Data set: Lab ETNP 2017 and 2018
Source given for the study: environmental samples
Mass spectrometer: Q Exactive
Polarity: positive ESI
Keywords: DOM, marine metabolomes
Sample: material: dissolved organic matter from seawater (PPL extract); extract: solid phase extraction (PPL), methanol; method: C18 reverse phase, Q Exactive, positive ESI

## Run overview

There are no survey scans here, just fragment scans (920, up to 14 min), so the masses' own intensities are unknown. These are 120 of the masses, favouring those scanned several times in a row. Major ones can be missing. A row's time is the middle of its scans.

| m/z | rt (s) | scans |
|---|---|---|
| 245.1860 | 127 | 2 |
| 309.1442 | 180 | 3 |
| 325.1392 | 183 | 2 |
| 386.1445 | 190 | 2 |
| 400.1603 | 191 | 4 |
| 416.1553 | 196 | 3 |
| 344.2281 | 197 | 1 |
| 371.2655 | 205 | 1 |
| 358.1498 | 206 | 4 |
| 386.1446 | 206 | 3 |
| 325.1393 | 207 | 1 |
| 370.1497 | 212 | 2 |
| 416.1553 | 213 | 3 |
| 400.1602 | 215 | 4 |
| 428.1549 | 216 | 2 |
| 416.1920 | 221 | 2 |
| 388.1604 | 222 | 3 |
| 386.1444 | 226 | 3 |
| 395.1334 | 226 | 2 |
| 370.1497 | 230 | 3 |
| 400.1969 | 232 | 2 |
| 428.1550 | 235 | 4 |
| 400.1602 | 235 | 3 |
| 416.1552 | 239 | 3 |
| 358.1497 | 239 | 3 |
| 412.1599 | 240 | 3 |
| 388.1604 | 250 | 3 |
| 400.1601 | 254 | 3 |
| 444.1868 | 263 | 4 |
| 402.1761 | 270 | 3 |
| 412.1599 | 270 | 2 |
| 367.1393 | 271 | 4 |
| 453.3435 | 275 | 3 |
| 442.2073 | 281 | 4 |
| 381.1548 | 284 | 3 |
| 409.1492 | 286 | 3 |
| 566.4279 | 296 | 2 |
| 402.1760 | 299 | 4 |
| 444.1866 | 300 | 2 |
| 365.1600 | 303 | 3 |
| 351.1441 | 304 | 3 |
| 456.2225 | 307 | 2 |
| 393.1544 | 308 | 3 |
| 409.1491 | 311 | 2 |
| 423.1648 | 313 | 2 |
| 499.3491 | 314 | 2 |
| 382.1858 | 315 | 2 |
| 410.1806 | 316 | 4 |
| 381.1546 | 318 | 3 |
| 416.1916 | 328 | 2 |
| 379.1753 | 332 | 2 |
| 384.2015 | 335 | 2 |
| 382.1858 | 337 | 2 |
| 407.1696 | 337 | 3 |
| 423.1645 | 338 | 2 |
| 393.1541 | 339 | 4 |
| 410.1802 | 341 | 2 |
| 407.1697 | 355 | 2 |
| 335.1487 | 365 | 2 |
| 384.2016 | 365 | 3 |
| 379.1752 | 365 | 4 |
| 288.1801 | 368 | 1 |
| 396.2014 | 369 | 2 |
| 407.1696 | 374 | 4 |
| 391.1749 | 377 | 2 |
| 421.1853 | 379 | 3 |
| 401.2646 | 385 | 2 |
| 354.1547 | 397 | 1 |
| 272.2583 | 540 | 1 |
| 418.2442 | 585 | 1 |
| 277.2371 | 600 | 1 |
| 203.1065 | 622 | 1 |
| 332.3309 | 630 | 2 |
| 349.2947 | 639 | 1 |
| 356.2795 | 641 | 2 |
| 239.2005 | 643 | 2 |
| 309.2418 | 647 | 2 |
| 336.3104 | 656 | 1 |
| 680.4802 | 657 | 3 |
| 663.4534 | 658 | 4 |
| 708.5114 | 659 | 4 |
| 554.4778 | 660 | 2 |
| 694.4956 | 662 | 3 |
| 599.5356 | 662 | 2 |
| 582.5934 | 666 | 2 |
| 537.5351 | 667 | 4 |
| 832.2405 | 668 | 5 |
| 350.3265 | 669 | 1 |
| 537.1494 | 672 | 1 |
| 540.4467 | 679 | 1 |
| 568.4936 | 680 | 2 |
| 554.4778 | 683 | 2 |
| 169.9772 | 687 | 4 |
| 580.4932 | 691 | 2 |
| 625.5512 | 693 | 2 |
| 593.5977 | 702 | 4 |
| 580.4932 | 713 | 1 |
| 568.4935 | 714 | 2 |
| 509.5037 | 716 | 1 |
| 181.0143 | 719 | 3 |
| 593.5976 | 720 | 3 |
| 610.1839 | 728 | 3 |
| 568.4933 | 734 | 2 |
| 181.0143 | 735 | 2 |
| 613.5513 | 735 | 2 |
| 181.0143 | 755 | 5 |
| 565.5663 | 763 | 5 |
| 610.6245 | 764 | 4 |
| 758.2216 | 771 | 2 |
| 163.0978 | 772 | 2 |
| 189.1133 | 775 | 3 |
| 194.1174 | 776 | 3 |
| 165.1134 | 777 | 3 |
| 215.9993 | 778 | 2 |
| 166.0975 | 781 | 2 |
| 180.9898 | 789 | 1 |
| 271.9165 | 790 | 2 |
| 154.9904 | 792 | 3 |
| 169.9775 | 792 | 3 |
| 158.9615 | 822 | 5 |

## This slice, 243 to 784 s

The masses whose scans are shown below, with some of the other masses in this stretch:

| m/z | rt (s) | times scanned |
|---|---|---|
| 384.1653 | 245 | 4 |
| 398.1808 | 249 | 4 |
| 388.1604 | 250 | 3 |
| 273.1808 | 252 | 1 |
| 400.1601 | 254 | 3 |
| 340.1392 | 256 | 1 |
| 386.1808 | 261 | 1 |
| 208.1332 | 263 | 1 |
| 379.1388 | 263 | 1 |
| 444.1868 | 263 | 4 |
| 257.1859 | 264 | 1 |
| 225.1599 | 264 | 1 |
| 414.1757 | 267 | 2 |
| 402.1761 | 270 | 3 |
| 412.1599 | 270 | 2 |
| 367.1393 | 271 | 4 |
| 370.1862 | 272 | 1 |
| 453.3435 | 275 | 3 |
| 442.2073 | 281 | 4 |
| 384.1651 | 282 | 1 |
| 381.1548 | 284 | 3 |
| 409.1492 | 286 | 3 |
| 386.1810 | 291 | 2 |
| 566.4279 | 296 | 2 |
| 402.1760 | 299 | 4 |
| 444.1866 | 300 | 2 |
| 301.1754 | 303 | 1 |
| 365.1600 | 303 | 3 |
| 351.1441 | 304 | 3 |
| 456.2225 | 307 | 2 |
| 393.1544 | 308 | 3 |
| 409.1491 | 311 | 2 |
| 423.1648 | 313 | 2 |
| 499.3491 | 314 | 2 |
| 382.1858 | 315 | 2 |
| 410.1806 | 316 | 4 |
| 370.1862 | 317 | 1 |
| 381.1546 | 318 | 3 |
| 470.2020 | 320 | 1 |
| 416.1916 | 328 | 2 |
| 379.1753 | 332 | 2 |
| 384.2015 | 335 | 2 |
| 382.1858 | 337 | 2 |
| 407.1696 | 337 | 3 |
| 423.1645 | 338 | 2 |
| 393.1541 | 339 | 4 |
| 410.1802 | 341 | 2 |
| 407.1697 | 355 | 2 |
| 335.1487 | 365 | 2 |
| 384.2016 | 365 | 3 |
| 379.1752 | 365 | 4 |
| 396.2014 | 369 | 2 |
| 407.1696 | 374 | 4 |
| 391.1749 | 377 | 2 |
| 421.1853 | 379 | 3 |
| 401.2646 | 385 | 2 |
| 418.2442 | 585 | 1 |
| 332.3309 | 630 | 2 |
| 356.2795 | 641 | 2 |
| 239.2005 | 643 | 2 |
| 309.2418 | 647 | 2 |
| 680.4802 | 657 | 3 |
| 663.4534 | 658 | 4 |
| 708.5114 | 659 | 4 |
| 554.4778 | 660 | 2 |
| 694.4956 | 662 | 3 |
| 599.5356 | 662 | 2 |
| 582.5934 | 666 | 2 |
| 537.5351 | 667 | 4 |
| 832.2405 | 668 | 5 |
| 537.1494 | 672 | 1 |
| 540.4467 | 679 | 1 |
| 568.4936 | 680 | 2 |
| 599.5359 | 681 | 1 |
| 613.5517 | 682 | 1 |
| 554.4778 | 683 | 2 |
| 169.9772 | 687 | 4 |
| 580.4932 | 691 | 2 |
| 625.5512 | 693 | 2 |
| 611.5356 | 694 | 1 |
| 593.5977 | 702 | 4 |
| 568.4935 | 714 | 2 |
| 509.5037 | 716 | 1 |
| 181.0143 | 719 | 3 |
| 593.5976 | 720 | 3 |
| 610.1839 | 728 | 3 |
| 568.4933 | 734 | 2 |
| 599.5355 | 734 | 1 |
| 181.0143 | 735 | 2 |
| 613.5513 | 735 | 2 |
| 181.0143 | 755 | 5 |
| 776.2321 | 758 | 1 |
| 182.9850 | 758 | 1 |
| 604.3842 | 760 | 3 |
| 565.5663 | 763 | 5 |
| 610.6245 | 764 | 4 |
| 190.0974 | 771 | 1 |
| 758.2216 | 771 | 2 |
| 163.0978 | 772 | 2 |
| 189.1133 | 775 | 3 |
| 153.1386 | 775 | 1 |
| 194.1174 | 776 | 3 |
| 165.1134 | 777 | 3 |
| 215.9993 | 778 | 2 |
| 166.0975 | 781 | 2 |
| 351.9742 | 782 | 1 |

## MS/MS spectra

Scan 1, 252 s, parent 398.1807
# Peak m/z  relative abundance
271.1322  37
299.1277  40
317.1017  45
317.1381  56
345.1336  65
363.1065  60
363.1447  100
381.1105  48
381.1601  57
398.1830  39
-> Ion C19H28NO8+, likely [M+NH4]+ of C19H24O8; structure open.
Peaks: m/z 271.1322 C17H19O3+ | m/z 299.1277 C18H19O4+ | m/z 317.1017 C17H17O6+ | m/z 317.1381 C18H21O5+ | m/z 345.1336 C19H21O6+ (loss of 2 H2O + NH3) | m/z 363.1447 C19H23O7+ (loss of H2O + NH3) | m/z 398.1830 precursor

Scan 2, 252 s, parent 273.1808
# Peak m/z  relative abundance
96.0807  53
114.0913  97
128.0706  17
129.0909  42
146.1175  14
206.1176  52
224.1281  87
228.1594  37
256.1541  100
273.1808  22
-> Ion C13H25N2O4+, likely [M+H]+ of C13H24N2O4; structure open.
Peaks: m/z 96.0807 C6H10N+ (loss of C7H15NO4) | m/z 114.0913 C6H12NO+ (loss of C7H13NO3) | m/z 128.0706 C6H10NO2+ (loss of C7H15NO2) | m/z 129.0909 C7H13O2+ (loss of C6H12N2O2) | m/z 146.1175 C7H16NO2+ (loss of C6H9NO2) | m/z 206.1176 C12H16NO2+ | m/z 224.1281 C12H18NO3+ | m/z 228.1594 C12H22NO3+ (loss of CH3NO) | m/z 256.1541 C13H22NO4+ (loss of NH3) | m/z 273.1808 precursor
Chance of each structure for C13H24N2O4 [M+H]+: 0.19 COC(=O)CCCCCNC(=O)CCCCC(N)=O (in silico) | 0.81 other

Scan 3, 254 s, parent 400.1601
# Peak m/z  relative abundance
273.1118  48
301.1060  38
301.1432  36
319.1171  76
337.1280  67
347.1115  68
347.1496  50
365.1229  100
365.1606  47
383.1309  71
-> Ion C18H26NO9+, likely [M+NH4]+ of C18H22O9; structure open.
Peaks: m/z 273.1118 C16H17O4+ | m/z 301.1060 C17H17O5+ | m/z 319.1171 C17H19O6+ | m/z 337.1280 C17H21O7+ (loss of CH5NO2) | m/z 347.1115 C18H19O7+ (loss of 2 H2O + NH3) | m/z 365.1229 C18H21O8+ (loss of H2O + NH3)

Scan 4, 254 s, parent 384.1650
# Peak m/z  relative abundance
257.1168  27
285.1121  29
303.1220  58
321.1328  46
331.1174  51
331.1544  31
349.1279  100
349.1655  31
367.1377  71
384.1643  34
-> The ion is C18H26NO8+.
Peaks: m/z 257.1168 C16H17O3+ | m/z 285.1121 C17H17O4+ | m/z 303.1220 C17H19O5+ | m/z 321.1328 C17H21O6+ (loss of CH5NO2) | m/z 331.1174 C18H19O6+ (loss of 2 H2O + NH3) | m/z 349.1279 C18H21O7+ (loss of H2O + NH3) | m/z 367.1377 C18H23O8+ (loss of NH3) | m/z 384.1643 precursor

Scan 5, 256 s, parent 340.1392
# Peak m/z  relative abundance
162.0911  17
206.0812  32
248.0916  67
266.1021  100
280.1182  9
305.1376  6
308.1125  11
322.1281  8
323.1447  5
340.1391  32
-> Ion C16H22NO7+, likely [M+H]+ of C16H21NO7; structure open.
Peaks: m/z 162.0911 C10H12NO+ (loss of C6H10O6) | m/z 206.0812 C11H12NO3+ (loss of C5H10O4) | m/z 248.0916 C13H14NO4+ (loss of C3H8O3) | m/z 266.1021 C13H16NO5+ (loss of C3H6O2) | m/z 280.1182 C14H18NO5+ (loss of C2H4O2) | m/z 308.1125 C15H18NO6+ (loss of CH4O) | m/z 322.1281 C16H20NO6+ (loss of H2O) | m/z 340.1391 precursor

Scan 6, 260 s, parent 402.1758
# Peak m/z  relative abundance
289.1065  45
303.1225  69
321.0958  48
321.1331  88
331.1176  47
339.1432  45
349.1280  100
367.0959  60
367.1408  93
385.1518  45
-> Ion C18H28NO9+, likely [M+NH4]+ of C18H24O9; structure open.
Peaks: m/z 289.1065 C16H17O5+ | m/z 303.1225 C17H19O5+ | m/z 321.0958 C16H17O7+ | m/z 321.1331 C17H21O6+ | m/z 331.1176 C18H19O6+ | m/z 339.1432 C17H23O7+ (loss of CH5NO2) | m/z 349.1280 C18H21O7+ (loss of 2 H2O + NH3)

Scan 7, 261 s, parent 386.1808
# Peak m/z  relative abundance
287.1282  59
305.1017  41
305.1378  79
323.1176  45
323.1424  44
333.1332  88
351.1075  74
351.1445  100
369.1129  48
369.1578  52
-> Ion C18H28NO8+, likely [M+NH4]+ of C18H24O8; structure open.
Peaks: m/z 287.1282 C17H19O4+ | m/z 305.1017 C16H17O6+ | m/z 305.1378 C17H21O5+ | m/z 333.1332 C18H21O6+ (loss of 2 H2O + NH3) | m/z 351.1445 C18H23O7+ (loss of H2O + NH3)

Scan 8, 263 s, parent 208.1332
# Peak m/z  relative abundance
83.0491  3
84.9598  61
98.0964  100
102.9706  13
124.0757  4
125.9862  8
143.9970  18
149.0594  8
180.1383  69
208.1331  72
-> The ion is C12H18NO2+.
Peaks: m/z 98.0964 C6H12N+ (loss of C6H6O2) | m/z 124.0757 C7H10NO+ (loss of C5H8O) | m/z 149.0594 C9H9O2+ (loss of C3H9N) | m/z 180.1383 C11H18NO+ (loss of CO) | m/z 208.1331 precursor
Chance of each structure for C12H19NO3 [M+H-H2O]+: 0.25 6-[bis(prop-2-enyl)amino]-6-oxohexanoic acid, C=CCN(CC=C)C(=O)CCCCC(=O)O | 0.75 other

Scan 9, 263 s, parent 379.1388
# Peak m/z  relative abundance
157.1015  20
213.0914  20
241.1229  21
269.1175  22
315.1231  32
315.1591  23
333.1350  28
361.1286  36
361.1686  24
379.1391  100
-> The ion is C19H23O8+.
Peaks: m/z 157.1015 C12H13+ | m/z 213.0914 C14H13O2+ (loss of C5H10O6) | m/z 241.1229 C16H17O2+ (loss of C3H6O6) | m/z 269.1175 C17H17O3+ (loss of C2H6O5) | m/z 315.1231 C18H19O5+ (loss of CH2O2 + H2O) | m/z 361.1286 C19H21O7+ (loss of H2O) | m/z 379.1391 precursor

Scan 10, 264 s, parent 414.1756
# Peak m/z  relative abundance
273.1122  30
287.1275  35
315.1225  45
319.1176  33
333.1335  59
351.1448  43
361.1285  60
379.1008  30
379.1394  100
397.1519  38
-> Ion C19H28NO9+, likely [M+NH4]+ of C19H24O9; structure open.
Peaks: m/z 273.1122 C16H17O4+ | m/z 287.1275 C17H19O4+ | m/z 315.1225 C18H19O5+ | m/z 319.1176 C17H19O6+ | m/z 333.1335 C18H21O6+ | m/z 351.1448 C18H23O7+ (loss of CH5NO2) | m/z 361.1285 C19H21O7+ (loss of 2 H2O + NH3) | m/z 379.1394 C19H23O8+ (loss of H2O + NH3)

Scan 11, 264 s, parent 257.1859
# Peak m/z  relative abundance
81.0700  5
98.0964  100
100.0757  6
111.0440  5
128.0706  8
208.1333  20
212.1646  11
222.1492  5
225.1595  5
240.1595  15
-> Ion C13H25N2O3+, likely [M+H]+ of C13H24N2O3; structure open.
Peaks: m/z 81.0700 C6H9+ (loss of C7H16N2O3) | m/z 98.0964 C6H12N+ (loss of C7H13NO3) | m/z 100.0757 C5H10NO+ (loss of C8H15NO2) | m/z 111.0440 C6H7O2+ (loss of C7H18N2O) | m/z 128.0706 C6H10NO2+ (loss of C7H15NO) | m/z 208.1333 C12H18NO2+ | m/z 212.1646 C12H22NO2+ (loss of CH3NO) | m/z 222.1492 C13H20NO2+ (loss of H2O + NH3) | m/z 225.1595 C12H21N2O2+ (loss of CH4O) | m/z 240.1595 C13H22NO3+ (loss of NH3)

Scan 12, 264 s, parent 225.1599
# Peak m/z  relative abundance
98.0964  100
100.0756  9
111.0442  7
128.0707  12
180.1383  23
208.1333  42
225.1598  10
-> The ion is C12H21N2O2+.
Peaks: m/z 98.0964 C6H12N+ (loss of C6H9NO2) | m/z 100.0756 C5H10NO+ (loss of C7H11NO) | m/z 111.0442 C6H7O2+ (loss of C6H14N2) | m/z 128.0707 C6H10NO2+ (loss of C6H11N) | m/z 180.1383 C11H18NO+ (loss of CH3NO) | m/z 208.1333 C12H18NO2+ (loss of NH3) | m/z 225.1598 precursor

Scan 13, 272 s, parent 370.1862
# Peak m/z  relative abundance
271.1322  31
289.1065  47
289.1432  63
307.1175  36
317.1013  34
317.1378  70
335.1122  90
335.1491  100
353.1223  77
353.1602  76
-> Ion C18H28NO7+, likely [M+NH4]+ of C18H24O7; structure open.
Peaks: m/z 271.1322 C17H19O3+ | m/z 289.1065 C16H17O5+ | m/z 289.1432 C17H21O4+ | m/z 307.1175 C16H19O6+ | m/z 317.1378 C18H21O5+ (loss of 2 H2O + NH3) | m/z 335.1491 C18H23O6+ (loss of H2O + NH3) | m/z 353.1602 C18H25O7+ (loss of NH3)

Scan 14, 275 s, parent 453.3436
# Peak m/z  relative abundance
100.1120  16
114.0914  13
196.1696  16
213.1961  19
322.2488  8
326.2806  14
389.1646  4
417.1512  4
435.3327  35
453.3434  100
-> Ion C24H45N4O4+, likely [M+H]+ of C24H44N4O4; structure open.
Peaks: m/z 100.1120 C6H14N+ | m/z 114.0914 C6H12NO+ | m/z 196.1696 C12H22NO+ | m/z 213.1961 C12H25N2O+ | m/z 322.2488 C18H32N3O2+ (loss of C6H13NO2) | m/z 326.2806 C18H36N3O2+ (loss of C6H9NO2) | m/z 435.3327 C24H43N4O3+ (loss of H2O) | m/z 453.3434 precursor
Chance of each structure for C24H44N4O4 [M+H]+: 0.09 O=C1CCCCCNC(=O)CCCCCNC(=O)CCCCC(=O)NCCCCCCN1 (in silico) | 0.08 O=C1CCCCC(=O)NCCCCCCNC(=O)CCCCC(=O)NCCCCCCN1 | 0.06 O=C1CCCCCNC(=O)CCCCCNC(=O)CCCCCNC(=O)CCCCCN1 | 0.77 other

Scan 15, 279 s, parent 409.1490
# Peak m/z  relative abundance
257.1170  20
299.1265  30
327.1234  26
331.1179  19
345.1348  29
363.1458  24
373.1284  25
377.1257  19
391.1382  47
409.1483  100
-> The ion is C20H25O9+.
Peaks: m/z 257.1170 C16H17O3+ (loss of C4H8O6) | m/z 299.1265 C18H19O4+ (loss of C2H6O5) | m/z 327.1234 C19H19O5+ | m/z 331.1179 C18H19O6+ (loss of C2H6O3) | m/z 345.1348 C19H21O6+ (loss of CH2O2 + H2O) | m/z 373.1284 C20H21O7+ (loss of 2 H2O) | m/z 391.1382 C20H23O8+ (loss of H2O) | m/z 409.1483 precursor

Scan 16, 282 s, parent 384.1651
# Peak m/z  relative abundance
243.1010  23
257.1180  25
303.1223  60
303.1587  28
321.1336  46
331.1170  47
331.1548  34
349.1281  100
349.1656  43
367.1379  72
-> The ion is C18H26NO8+.
Peaks: m/z 243.1010 C15H15O3+ | m/z 257.1180 C16H17O3+ | m/z 303.1223 C17H19O5+ | m/z 321.1336 C17H21O6+ (loss of CH5NO2) | m/z 331.1170 C18H19O6+ (loss of 2 H2O + NH3) | m/z 349.1281 C18H21O7+ (loss of H2O + NH3) | m/z 367.1379 C18H23O8+ (loss of NH3)

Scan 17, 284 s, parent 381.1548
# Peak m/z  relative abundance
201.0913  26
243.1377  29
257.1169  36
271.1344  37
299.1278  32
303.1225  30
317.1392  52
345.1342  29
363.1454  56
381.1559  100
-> Ion C19H25O8+, likely [M+H]+ of C19H24O8; structure open.
Peaks: m/z 201.0913 C13H13O2+ (loss of C6H12O6) | m/z 243.1377 C16H19O2+ (loss of C3H6O6) | m/z 257.1169 C16H17O3+ (loss of C3H8O5) | m/z 299.1278 C18H19O4+ | m/z 303.1225 C17H19O5+ (loss of C2H6O3) | m/z 317.1392 C18H21O5+ (loss of CH2O2 + H2O) | m/z 345.1342 C19H21O6+ (loss of 2 H2O) | m/z 363.1454 C19H23O7+ (loss of H2O) | m/z 381.1559 precursor
Chance of each structure for C19H24O8 [M+H]+: 0.05 Cedronolactone E, CC1C(O)C2=C3C(C)(CC4OC(=O)C(O)C1C34CO)C1OC(=O)CC1(C)O2 | 0.05 CC(C)c1oc(=O)cc2c1C(O)C1OC(=O)C3(C)C(O)C(O)C(O)C2(C)C13 (in silico) | 0.03 CC(C)C1OC(=O)C=C2C3(C)C(O)C(O)C(O)C4(C)C(=O)OC(C43)C3OC213 (in silico) | 0.03 CC(C)c1oc(=O)cc2c1C(O)C1OC(=O)C3(C)CC(O)C(O)C2(C)C13O (in silico) | 0.84 other

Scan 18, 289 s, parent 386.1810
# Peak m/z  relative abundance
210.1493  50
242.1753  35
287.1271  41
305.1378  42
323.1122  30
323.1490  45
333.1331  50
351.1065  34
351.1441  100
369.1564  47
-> The ion is C18H28NO8+.
Peaks: m/z 210.1493 C12H20NO2+ (loss of C6H8O6) | m/z 242.1753 C13H24NO3+ (loss of C5H4O5) | m/z 287.1271 C17H19O4+ | m/z 305.1378 C17H21O5+ | m/z 323.1122 C16H19O7+ | m/z 323.1490 C17H23O6+ (loss of CH5NO2) | m/z 333.1331 C18H21O6+ (loss of 2 H2O + NH3) | m/z 351.1441 C18H23O7+ (loss of H2O + NH3)

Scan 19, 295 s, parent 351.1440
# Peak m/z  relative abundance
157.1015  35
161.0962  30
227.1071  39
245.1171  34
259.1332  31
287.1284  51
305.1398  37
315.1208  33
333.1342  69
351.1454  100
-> The ion is C18H23O7+.
Peaks: m/z 157.1015 C12H13+ (loss of C6H10O7) | m/z 161.0962 C11H13O+ (loss of C7H10O6) | m/z 227.1071 C15H15O2+ (loss of C3H8O5) | m/z 245.1171 C15H17O3+ (loss of C3H6O4) | m/z 259.1332 C16H19O3+ (loss of C2H4O4) | m/z 287.1284 C17H19O4+ (loss of CH2O2 + H2O) | m/z 333.1342 C18H21O6+ (loss of H2O) | m/z 351.1454 precursor

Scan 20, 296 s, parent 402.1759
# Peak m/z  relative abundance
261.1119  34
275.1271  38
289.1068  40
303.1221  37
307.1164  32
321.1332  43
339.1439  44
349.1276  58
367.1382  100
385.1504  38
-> Ion C18H28NO9+, likely [M+NH4]+ of C18H24O9; structure open.
Peaks: m/z 261.1119 C15H17O4+ | m/z 275.1271 C16H19O4+ | m/z 289.1068 C16H17O5+ | m/z 303.1221 C17H19O5+ | m/z 307.1164 C16H19O6+ | m/z 321.1332 C17H21O6+ | m/z 339.1439 C17H23O7+ (loss of CH5NO2) | m/z 349.1276 C18H21O7+ (loss of 2 H2O + NH3) | m/z 367.1382 C18H23O8+ (loss of H2O + NH3) | m/z 385.1504 C18H25O9+ (loss of NH3)

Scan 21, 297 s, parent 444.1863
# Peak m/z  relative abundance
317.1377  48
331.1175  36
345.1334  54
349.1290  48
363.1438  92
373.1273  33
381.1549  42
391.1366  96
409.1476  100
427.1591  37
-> Ion C20H30NO10+, likely [M+NH4]+ of C20H26O10; structure open.
Peaks: m/z 317.1377 C18H21O5+ | m/z 331.1175 C18H19O6+ | m/z 345.1334 C19H21O6+ | m/z 349.1290 C18H21O7+ | m/z 363.1438 C19H23O7+ | m/z 373.1273 C20H21O7+ | m/z 381.1549 C19H25O8+ (loss of CH5NO2) | m/z 409.1476 C20H25O9+ (loss of H2O + NH3) | m/z 427.1591 C20H27O10+ (loss of NH3)

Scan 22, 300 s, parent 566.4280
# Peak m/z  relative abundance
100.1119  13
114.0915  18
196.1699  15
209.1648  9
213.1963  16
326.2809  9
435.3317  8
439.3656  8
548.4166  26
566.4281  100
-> Ion C30H56N5O5+, likely [M+H]+ of C30H55N5O5; structure open.
Peaks: m/z 100.1119 C6H14N+ | m/z 114.0915 C6H12NO+ | m/z 196.1699 C12H22NO+ | m/z 209.1648 C12H21N2O+ | m/z 213.1963 C12H25N2O+ | m/z 326.2809 C18H36N3O2+ | m/z 435.3317 C24H43N4O3+ (loss of C6H13NO2) | m/z 548.4166 C30H54N5O4+ (loss of H2O) | m/z 566.4281 precursor

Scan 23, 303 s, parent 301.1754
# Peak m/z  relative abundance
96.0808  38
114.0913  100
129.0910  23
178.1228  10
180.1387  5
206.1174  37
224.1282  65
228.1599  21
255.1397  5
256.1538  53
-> The ion is C14H25N2O5+.
Peaks: m/z 96.0808 C6H10N+ | m/z 114.0913 C6H12NO+ (loss of C8H13NO4) | m/z 129.0910 C7H13O2+ (loss of C7H12N2O3) | m/z 178.1228 C11H16NO+ (loss of C3H9NO4) | m/z 180.1387 C11H18NO+ (loss of C3H7NO4) | m/z 206.1174 C12H16NO2+ | m/z 224.1282 C12H18NO3+ (loss of C2H7NO2) | m/z 228.1599 C12H22NO3+ (loss of C2H3NO2) | m/z 256.1538 C13H22NO4+ (loss of CH3NO)

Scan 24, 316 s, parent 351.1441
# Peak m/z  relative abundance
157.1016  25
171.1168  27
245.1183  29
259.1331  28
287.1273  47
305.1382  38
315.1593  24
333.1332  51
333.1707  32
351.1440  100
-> The ion is C18H23O7+.
Peaks: m/z 157.1016 C12H13+ (loss of C6H10O7) | m/z 171.1168 C13H15+ (loss of C5H8O7) | m/z 245.1183 C15H17O3+ (loss of C3H6O4) | m/z 259.1331 C16H19O3+ (loss of C2H4O4) | m/z 287.1273 C17H19O4+ (loss of CH2O2 + H2O) | m/z 305.1382 C17H21O5+ (loss of CH2O2) | m/z 333.1332 C18H21O6+ (loss of H2O) | m/z 351.1440 precursor

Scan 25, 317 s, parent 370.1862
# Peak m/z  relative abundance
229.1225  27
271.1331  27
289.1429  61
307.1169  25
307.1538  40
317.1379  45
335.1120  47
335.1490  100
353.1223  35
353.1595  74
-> Ion C18H28NO7+, likely [M+NH4]+ of C18H24O7; structure open.
Peaks: m/z 229.1225 C15H17O2+ | m/z 271.1331 C17H19O3+ | m/z 289.1429 C17H21O4+ | m/z 307.1169 C16H19O6+ | m/z 307.1538 C17H23O5+ (loss of CH5NO2) | m/z 317.1379 C18H21O5+ (loss of 2 H2O + NH3) | m/z 335.1490 C18H23O6+ (loss of H2O + NH3) | m/z 353.1595 C18H25O7+ (loss of NH3)

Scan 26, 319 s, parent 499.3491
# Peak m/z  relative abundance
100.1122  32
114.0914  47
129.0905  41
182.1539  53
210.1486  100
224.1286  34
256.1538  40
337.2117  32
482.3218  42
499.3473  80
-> Ion C25H47N4O6+, likely [M+H]+ of C25H46N4O6; structure open.
Peaks: m/z 100.1122 C6H14N+ | m/z 114.0914 C6H12NO+ | m/z 129.0905 C7H13O2+ | m/z 182.1539 C11H20NO+ | m/z 210.1486 C12H20NO2+ | m/z 224.1286 C12H18NO3+ | m/z 256.1538 C13H22NO4+ | m/z 337.2117 C18H29N2O4+ (loss of C7H18N2O2) | m/z 482.3218 C25H44N3O6+ (loss of NH3) | m/z 499.3473 precursor

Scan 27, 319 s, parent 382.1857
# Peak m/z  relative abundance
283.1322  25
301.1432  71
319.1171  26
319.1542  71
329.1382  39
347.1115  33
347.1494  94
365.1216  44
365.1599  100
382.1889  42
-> Ion C19H28NO7+, likely [M+NH4]+ of C19H24O7; structure open.
Peaks: m/z 283.1322 C18H19O3+ | m/z 301.1432 C18H21O4+ | m/z 319.1171 C17H19O6+ | m/z 319.1542 C18H23O5+ (loss of CH5NO2) | m/z 329.1382 C19H21O5+ (loss of 2 H2O + NH3) | m/z 347.1494 C19H23O6+ (loss of H2O + NH3) | m/z 365.1599 C19H25O7+ (loss of NH3) | m/z 382.1889 precursor

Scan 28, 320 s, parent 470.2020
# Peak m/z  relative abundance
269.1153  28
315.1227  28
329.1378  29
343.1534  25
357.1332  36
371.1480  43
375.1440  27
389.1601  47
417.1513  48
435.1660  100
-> Ion C22H32NO10+, likely [M+NH4]+ of C22H28O10; structure open.
Peaks: m/z 329.1378 C19H21O5+ | m/z 343.1534 C20H23O5+ | m/z 357.1332 C20H21O6+ | m/z 371.1480 C21H23O6+ | m/z 375.1440 C20H23O7+ | m/z 389.1601 C21H25O7+ | m/z 435.1660 C22H27O9+ (loss of H2O + NH3)

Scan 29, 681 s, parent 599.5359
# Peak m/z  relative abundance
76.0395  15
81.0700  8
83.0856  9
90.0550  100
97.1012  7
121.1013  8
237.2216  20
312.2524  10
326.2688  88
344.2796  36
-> Tentatively 2-(9-hexadecanoyloxyheptadecanoylamino)acetic acid, CCCCCCCCCCCCCCCC(=O)OC(CCCCCCCC)CCCCCCCC(=O)NCC(=O)O or a related isomer (C35H67NO5, [M+NH4]+). Likely class: Carboxylic acids and derivatives.
Peaks: m/z 76.0395 C2H6NO2+ | m/z 81.0700 C6H9+ | m/z 83.0856 C6H11+ | m/z 90.0550 C3H8NO2+ | m/z 97.1012 C7H13+ | m/z 121.1013 C9H13+ | m/z 237.2216 C16H29O+ | m/z 312.2524 C18H34NO3+ | m/z 326.2688 C19H36NO3+ | m/z 344.2796 C19H38NO4+

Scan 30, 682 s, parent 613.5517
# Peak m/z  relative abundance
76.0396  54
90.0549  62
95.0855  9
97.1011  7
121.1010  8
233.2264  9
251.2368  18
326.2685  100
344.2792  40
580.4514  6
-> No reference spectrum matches. Tentative formulas, best first: C36H73N2O5+ 0.70. If C36H73N2O5+: peaks explained: 344.2792 C19H38NO4+, 326.2685 C19H36NO3+, 251.2368 C17H31O+, 233.2264 C17H29+, 121.1010 C9H13+, 97.1011 C7H13+, 95.0855 C7H11+, 90.0549 C3H8NO2+, 76.0396 C2H6NO2+.

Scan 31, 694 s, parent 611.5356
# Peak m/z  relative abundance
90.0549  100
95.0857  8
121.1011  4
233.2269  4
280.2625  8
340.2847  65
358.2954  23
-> Tentative composition C36H71N2O5+.
Peaks: m/z 90.0549 C3H8NO2+ | m/z 95.0857 C7H11+ | m/z 280.2625 C18H34NO+ | m/z 340.2847 C20H38NO3+ | m/z 358.2954 C20H40NO4+

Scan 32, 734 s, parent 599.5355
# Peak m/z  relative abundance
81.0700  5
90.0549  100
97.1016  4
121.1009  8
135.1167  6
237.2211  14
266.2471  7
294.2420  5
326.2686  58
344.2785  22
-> Tentatively 2-(9-hexadecanoyloxyheptadecanoylamino)acetic acid, CCCCCCCCCCCCCCCC(=O)OC(CCCCCCCC)CCCCCCCC(=O)NCC(=O)O or a related isomer (C35H67NO5, [M+NH4]+).
Peaks: m/z 81.0700 C6H9+ | m/z 90.0549 C3H8NO2+ | m/z 121.1009 C9H13+ | m/z 135.1167 C10H15+ | m/z 237.2211 C16H29O+ | m/z 266.2471 C17H32NO+ | m/z 294.2420 C18H32NO2+ | m/z 326.2686 C19H36NO3+ | m/z 344.2785 C19H38NO4+

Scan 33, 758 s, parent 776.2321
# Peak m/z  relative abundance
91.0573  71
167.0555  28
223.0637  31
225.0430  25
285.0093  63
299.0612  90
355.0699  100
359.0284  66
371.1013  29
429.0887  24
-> Reads as siloxane background ion.

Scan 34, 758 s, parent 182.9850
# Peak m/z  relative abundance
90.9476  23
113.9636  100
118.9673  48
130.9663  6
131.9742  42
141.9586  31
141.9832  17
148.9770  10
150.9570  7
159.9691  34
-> Probably not a sample metabolite as such: iron adduct ion, FeC5H7N2O2+. A better scan would help confirm this.

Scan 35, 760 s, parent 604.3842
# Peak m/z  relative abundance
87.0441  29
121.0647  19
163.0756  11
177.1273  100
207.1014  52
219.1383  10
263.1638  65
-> [M+NH4]+ of C34H50O8, probably Cc1cc(CCC(=O)OCCOCCOCCOC(=O)CCc2cc(C)c(O)c(C(C)(C)C)c2)cc(C(C)(C)C)c1O. Likely class: Benzene and substituted derivatives.
Peaks: m/z 87.0441 C4H7O2+ | m/z 121.0647 C8H9O+ | m/z 163.0756 C10H11O2+ | m/z 177.1273 C12H17O+ | m/z 207.1014 C12H15O3+ | m/z 219.1383 C14H19O2+ | m/z 263.1638 C16H23O3+
Chance of each structure for C34H50O8 [M+NH4]+: 0.85 Cc1cc(CCC(=O)OCCOCCOCCOC(=O)CCc2cc(C)c(O)c(C(C)(C)C)c2)cc(C(C)(C)C)c1O | 0.15 other

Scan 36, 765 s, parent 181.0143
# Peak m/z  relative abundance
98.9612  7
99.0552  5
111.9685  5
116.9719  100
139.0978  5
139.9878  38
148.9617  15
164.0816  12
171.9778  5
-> Probably not a sample metabolite as such: nickel adduct ion, NiC6H9N3+.

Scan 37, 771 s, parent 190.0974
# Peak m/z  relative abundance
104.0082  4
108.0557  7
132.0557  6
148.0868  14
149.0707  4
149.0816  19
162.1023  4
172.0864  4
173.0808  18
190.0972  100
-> Ion C10H12N3O+, likely [M+H]+ of C10H11N3O; structure open.

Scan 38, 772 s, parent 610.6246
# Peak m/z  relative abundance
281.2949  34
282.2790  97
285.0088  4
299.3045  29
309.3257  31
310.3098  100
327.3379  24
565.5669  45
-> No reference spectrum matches. Tentative formulas, best first: C38H80N3O2+ 0.51. The first would be C38H79N3O2 as [M+H]+. If C38H80N3O2+: peaks explained: 565.5669 C36H73N2O2+, 327.3379 C20H43N2O+, 310.3098 C20H40NO+, 309.3257 C20H41N2+, 299.3045 C18H39N2O+, 282.2790 C18H36NO+, 281.2949 C18H37N2+. Losses from the precursor: C2H7N to 565.5669.

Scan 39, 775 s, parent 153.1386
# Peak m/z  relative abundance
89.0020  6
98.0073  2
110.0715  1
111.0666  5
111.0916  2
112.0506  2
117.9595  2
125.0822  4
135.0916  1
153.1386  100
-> Tentative composition C9H17N2+. This spectrum alone may not be enough to confirm it.

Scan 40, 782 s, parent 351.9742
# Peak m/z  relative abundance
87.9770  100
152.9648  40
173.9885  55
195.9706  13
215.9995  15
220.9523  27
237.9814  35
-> Reads as inorganic or metal-containing ion.

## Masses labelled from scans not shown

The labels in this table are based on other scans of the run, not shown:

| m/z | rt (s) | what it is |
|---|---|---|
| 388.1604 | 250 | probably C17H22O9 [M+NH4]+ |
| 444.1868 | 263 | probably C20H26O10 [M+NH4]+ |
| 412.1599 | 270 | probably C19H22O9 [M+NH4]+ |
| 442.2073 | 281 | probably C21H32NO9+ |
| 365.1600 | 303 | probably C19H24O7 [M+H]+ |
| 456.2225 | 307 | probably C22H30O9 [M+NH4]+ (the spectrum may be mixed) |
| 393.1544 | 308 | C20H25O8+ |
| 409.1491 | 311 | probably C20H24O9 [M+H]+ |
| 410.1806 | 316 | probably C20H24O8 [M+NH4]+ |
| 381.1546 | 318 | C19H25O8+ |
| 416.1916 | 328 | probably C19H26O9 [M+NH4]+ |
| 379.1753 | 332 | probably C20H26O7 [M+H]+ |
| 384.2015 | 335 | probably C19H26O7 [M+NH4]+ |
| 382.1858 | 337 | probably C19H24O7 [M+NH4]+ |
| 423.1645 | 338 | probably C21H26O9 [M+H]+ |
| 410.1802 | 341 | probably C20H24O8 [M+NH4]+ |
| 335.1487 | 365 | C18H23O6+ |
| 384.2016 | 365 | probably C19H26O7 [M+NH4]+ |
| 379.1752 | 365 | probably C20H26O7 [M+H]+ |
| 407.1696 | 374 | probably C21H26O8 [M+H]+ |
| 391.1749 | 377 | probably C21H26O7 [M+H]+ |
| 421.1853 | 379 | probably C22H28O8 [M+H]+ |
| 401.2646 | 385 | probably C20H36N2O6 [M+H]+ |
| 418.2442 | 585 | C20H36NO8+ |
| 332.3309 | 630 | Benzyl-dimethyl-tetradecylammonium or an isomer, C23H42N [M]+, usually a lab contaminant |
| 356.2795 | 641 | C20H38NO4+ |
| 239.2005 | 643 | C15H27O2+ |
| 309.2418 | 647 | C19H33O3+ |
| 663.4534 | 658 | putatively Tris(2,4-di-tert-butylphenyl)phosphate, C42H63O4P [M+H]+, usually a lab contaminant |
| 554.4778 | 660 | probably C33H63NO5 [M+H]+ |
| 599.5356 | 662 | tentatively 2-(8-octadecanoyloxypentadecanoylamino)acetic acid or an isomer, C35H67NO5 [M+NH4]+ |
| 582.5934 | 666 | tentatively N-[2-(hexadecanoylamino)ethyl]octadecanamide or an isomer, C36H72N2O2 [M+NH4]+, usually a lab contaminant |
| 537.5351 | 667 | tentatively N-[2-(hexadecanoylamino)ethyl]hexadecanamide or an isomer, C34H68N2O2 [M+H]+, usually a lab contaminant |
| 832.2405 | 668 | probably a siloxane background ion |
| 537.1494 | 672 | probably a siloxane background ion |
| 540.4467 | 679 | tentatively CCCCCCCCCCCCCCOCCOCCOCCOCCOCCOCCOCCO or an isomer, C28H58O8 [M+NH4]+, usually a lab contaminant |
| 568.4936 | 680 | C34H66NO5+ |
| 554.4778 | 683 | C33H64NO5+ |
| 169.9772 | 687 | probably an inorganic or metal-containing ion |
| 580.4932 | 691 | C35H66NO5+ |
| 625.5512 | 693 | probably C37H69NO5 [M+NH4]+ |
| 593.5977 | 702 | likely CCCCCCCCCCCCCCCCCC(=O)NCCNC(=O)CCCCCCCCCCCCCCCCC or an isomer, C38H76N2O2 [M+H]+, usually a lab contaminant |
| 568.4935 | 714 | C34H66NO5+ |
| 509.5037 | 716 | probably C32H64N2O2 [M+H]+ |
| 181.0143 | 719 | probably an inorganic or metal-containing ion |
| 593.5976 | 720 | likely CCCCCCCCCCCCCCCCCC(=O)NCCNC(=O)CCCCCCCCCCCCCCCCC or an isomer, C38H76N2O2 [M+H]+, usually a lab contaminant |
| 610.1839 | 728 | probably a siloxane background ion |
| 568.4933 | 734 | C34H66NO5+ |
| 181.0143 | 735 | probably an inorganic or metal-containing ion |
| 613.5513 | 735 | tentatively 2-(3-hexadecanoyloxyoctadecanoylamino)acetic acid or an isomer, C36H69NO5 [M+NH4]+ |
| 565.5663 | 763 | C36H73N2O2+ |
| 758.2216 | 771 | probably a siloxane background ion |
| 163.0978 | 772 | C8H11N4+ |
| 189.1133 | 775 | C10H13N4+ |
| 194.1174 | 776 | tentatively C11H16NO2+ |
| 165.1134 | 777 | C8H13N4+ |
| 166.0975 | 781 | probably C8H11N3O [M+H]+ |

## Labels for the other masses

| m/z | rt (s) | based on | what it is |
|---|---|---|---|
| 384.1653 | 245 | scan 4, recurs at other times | C18H26NO8+ (perhaps background, or a peak's tail) |
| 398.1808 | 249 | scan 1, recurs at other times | probably C19H24O8 [M+NH4]+ (perhaps background, or a peak's tail) |
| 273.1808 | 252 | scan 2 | probably C13H24N2O4 [M+H]+ |
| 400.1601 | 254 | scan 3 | probably C18H22O9 [M+NH4]+ |
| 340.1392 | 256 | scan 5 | probably C16H21NO7 [M+H]+ |
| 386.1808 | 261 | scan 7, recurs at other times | probably C18H24O8 [M+NH4]+ (perhaps background, or a peak's tail) |
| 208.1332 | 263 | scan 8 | C12H18NO2+ |
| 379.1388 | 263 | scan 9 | C19H23O8+ |
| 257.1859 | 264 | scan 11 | probably C13H24N2O3 [M+H]+ |
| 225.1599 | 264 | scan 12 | C12H21N2O2+ |
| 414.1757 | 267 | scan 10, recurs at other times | probably C19H24O9 [M+NH4]+ (perhaps background, or a peak's tail) |
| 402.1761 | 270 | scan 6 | probably C18H24O9 [M+NH4]+ |
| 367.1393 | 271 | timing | probably [M+H-H2O]+ of the molecule that gives 402.1761 (C18H24O9) |
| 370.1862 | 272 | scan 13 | probably C18H24O7 [M+NH4]+ |
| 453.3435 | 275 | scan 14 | probably C24H44N4O4 [M+H]+ |
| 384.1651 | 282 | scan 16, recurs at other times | C18H26NO8+ (perhaps background, or a peak's tail) |
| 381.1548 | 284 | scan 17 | probably C19H24O8 [M+H]+ |
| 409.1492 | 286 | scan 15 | C20H25O9+ |
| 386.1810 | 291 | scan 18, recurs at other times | C18H28NO8+ (perhaps background, or a peak's tail) |
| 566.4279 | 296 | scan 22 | probably C30H55N5O5 [M+H]+ |
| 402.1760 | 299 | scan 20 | probably C18H24O9 [M+NH4]+ |
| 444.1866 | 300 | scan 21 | probably C20H26O10 [M+NH4]+ |
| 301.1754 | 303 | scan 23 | C14H25N2O5+ |
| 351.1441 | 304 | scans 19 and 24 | C18H23O7+ |
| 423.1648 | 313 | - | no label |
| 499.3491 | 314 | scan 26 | probably C25H46N4O6 [M+H]+ |
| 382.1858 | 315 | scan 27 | probably C19H24O7 [M+NH4]+ |
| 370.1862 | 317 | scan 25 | probably C18H24O7 [M+NH4]+ |
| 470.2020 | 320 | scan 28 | probably C22H28O10 [M+NH4]+ |
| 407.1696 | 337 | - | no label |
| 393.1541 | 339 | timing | probably [M+H]+ of the molecule that gives 410.1802 (C20H24O8) |
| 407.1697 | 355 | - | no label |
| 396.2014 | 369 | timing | probably [M+NH4]+ of the molecule that gives 379.1752 (C20H26O7) |
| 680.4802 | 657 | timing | probably [M+NH4]+ of the molecule that gives 663.4534 (putatively Tris(2,4-di-tert-butylphenyl)phosphate), usually a lab contaminant |
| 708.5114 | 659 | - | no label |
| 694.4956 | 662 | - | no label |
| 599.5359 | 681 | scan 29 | tentatively 2-(9-hexadecanoyloxyheptadecanoylamino)acetic acid or an isomer, C35H67NO5 [M+NH4]+ |
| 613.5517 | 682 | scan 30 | no label |
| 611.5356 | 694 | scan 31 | tentatively C36H71N2O5+ |
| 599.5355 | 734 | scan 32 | tentatively 2-(9-hexadecanoyloxyheptadecanoylamino)acetic acid or an isomer, C35H67NO5 [M+NH4]+ |
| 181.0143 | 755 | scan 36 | probably a nickel adduct ion |
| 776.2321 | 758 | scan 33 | probably a siloxane background ion |
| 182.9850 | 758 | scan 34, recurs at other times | probably an iron adduct ion (perhaps background, or a peak's tail) |
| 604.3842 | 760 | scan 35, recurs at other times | likely Cc1cc(CCC(=O)OCCOCCOCCOC(=O)CCc2cc(C)c(O)c(C(C)(C)C)c2)cc(C(C)(C)C)c1O, C34H50O8 [M+NH4]+, usually a lab contaminant (perhaps background, or a peak's tail) |
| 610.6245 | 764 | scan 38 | no label |
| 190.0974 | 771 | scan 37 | probably C10H11N3O [M+H]+ |
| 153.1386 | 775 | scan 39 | tentatively C9H17N2+ |
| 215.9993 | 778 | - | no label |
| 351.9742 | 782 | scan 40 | probably an inorganic or metal-containing ion |

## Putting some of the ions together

- At 270 s, 2 masses probably come from one molecule, C18H24O9: 402.1761 [M+NH4]+ and 367.1393 [M+H-H2O]+.
- At 341 s, 2 masses probably come from one molecule, C20H24O8: 410.1802 [M+NH4]+ and 393.1541 [M+H]+.
- At 365 s, 2 masses probably come from one molecule, C20H26O7: 379.1752 [M+H]+ and 396.2014 [M+NH4]+.
- At 658 s, 2 masses probably come from one molecule, putatively Tris(2,4-di-tert-butylphenyl)phosphate (C42H63O4P), usually a lab contaminant: 663.4534 [M+H]+ and 680.4802 [M+NH4]+.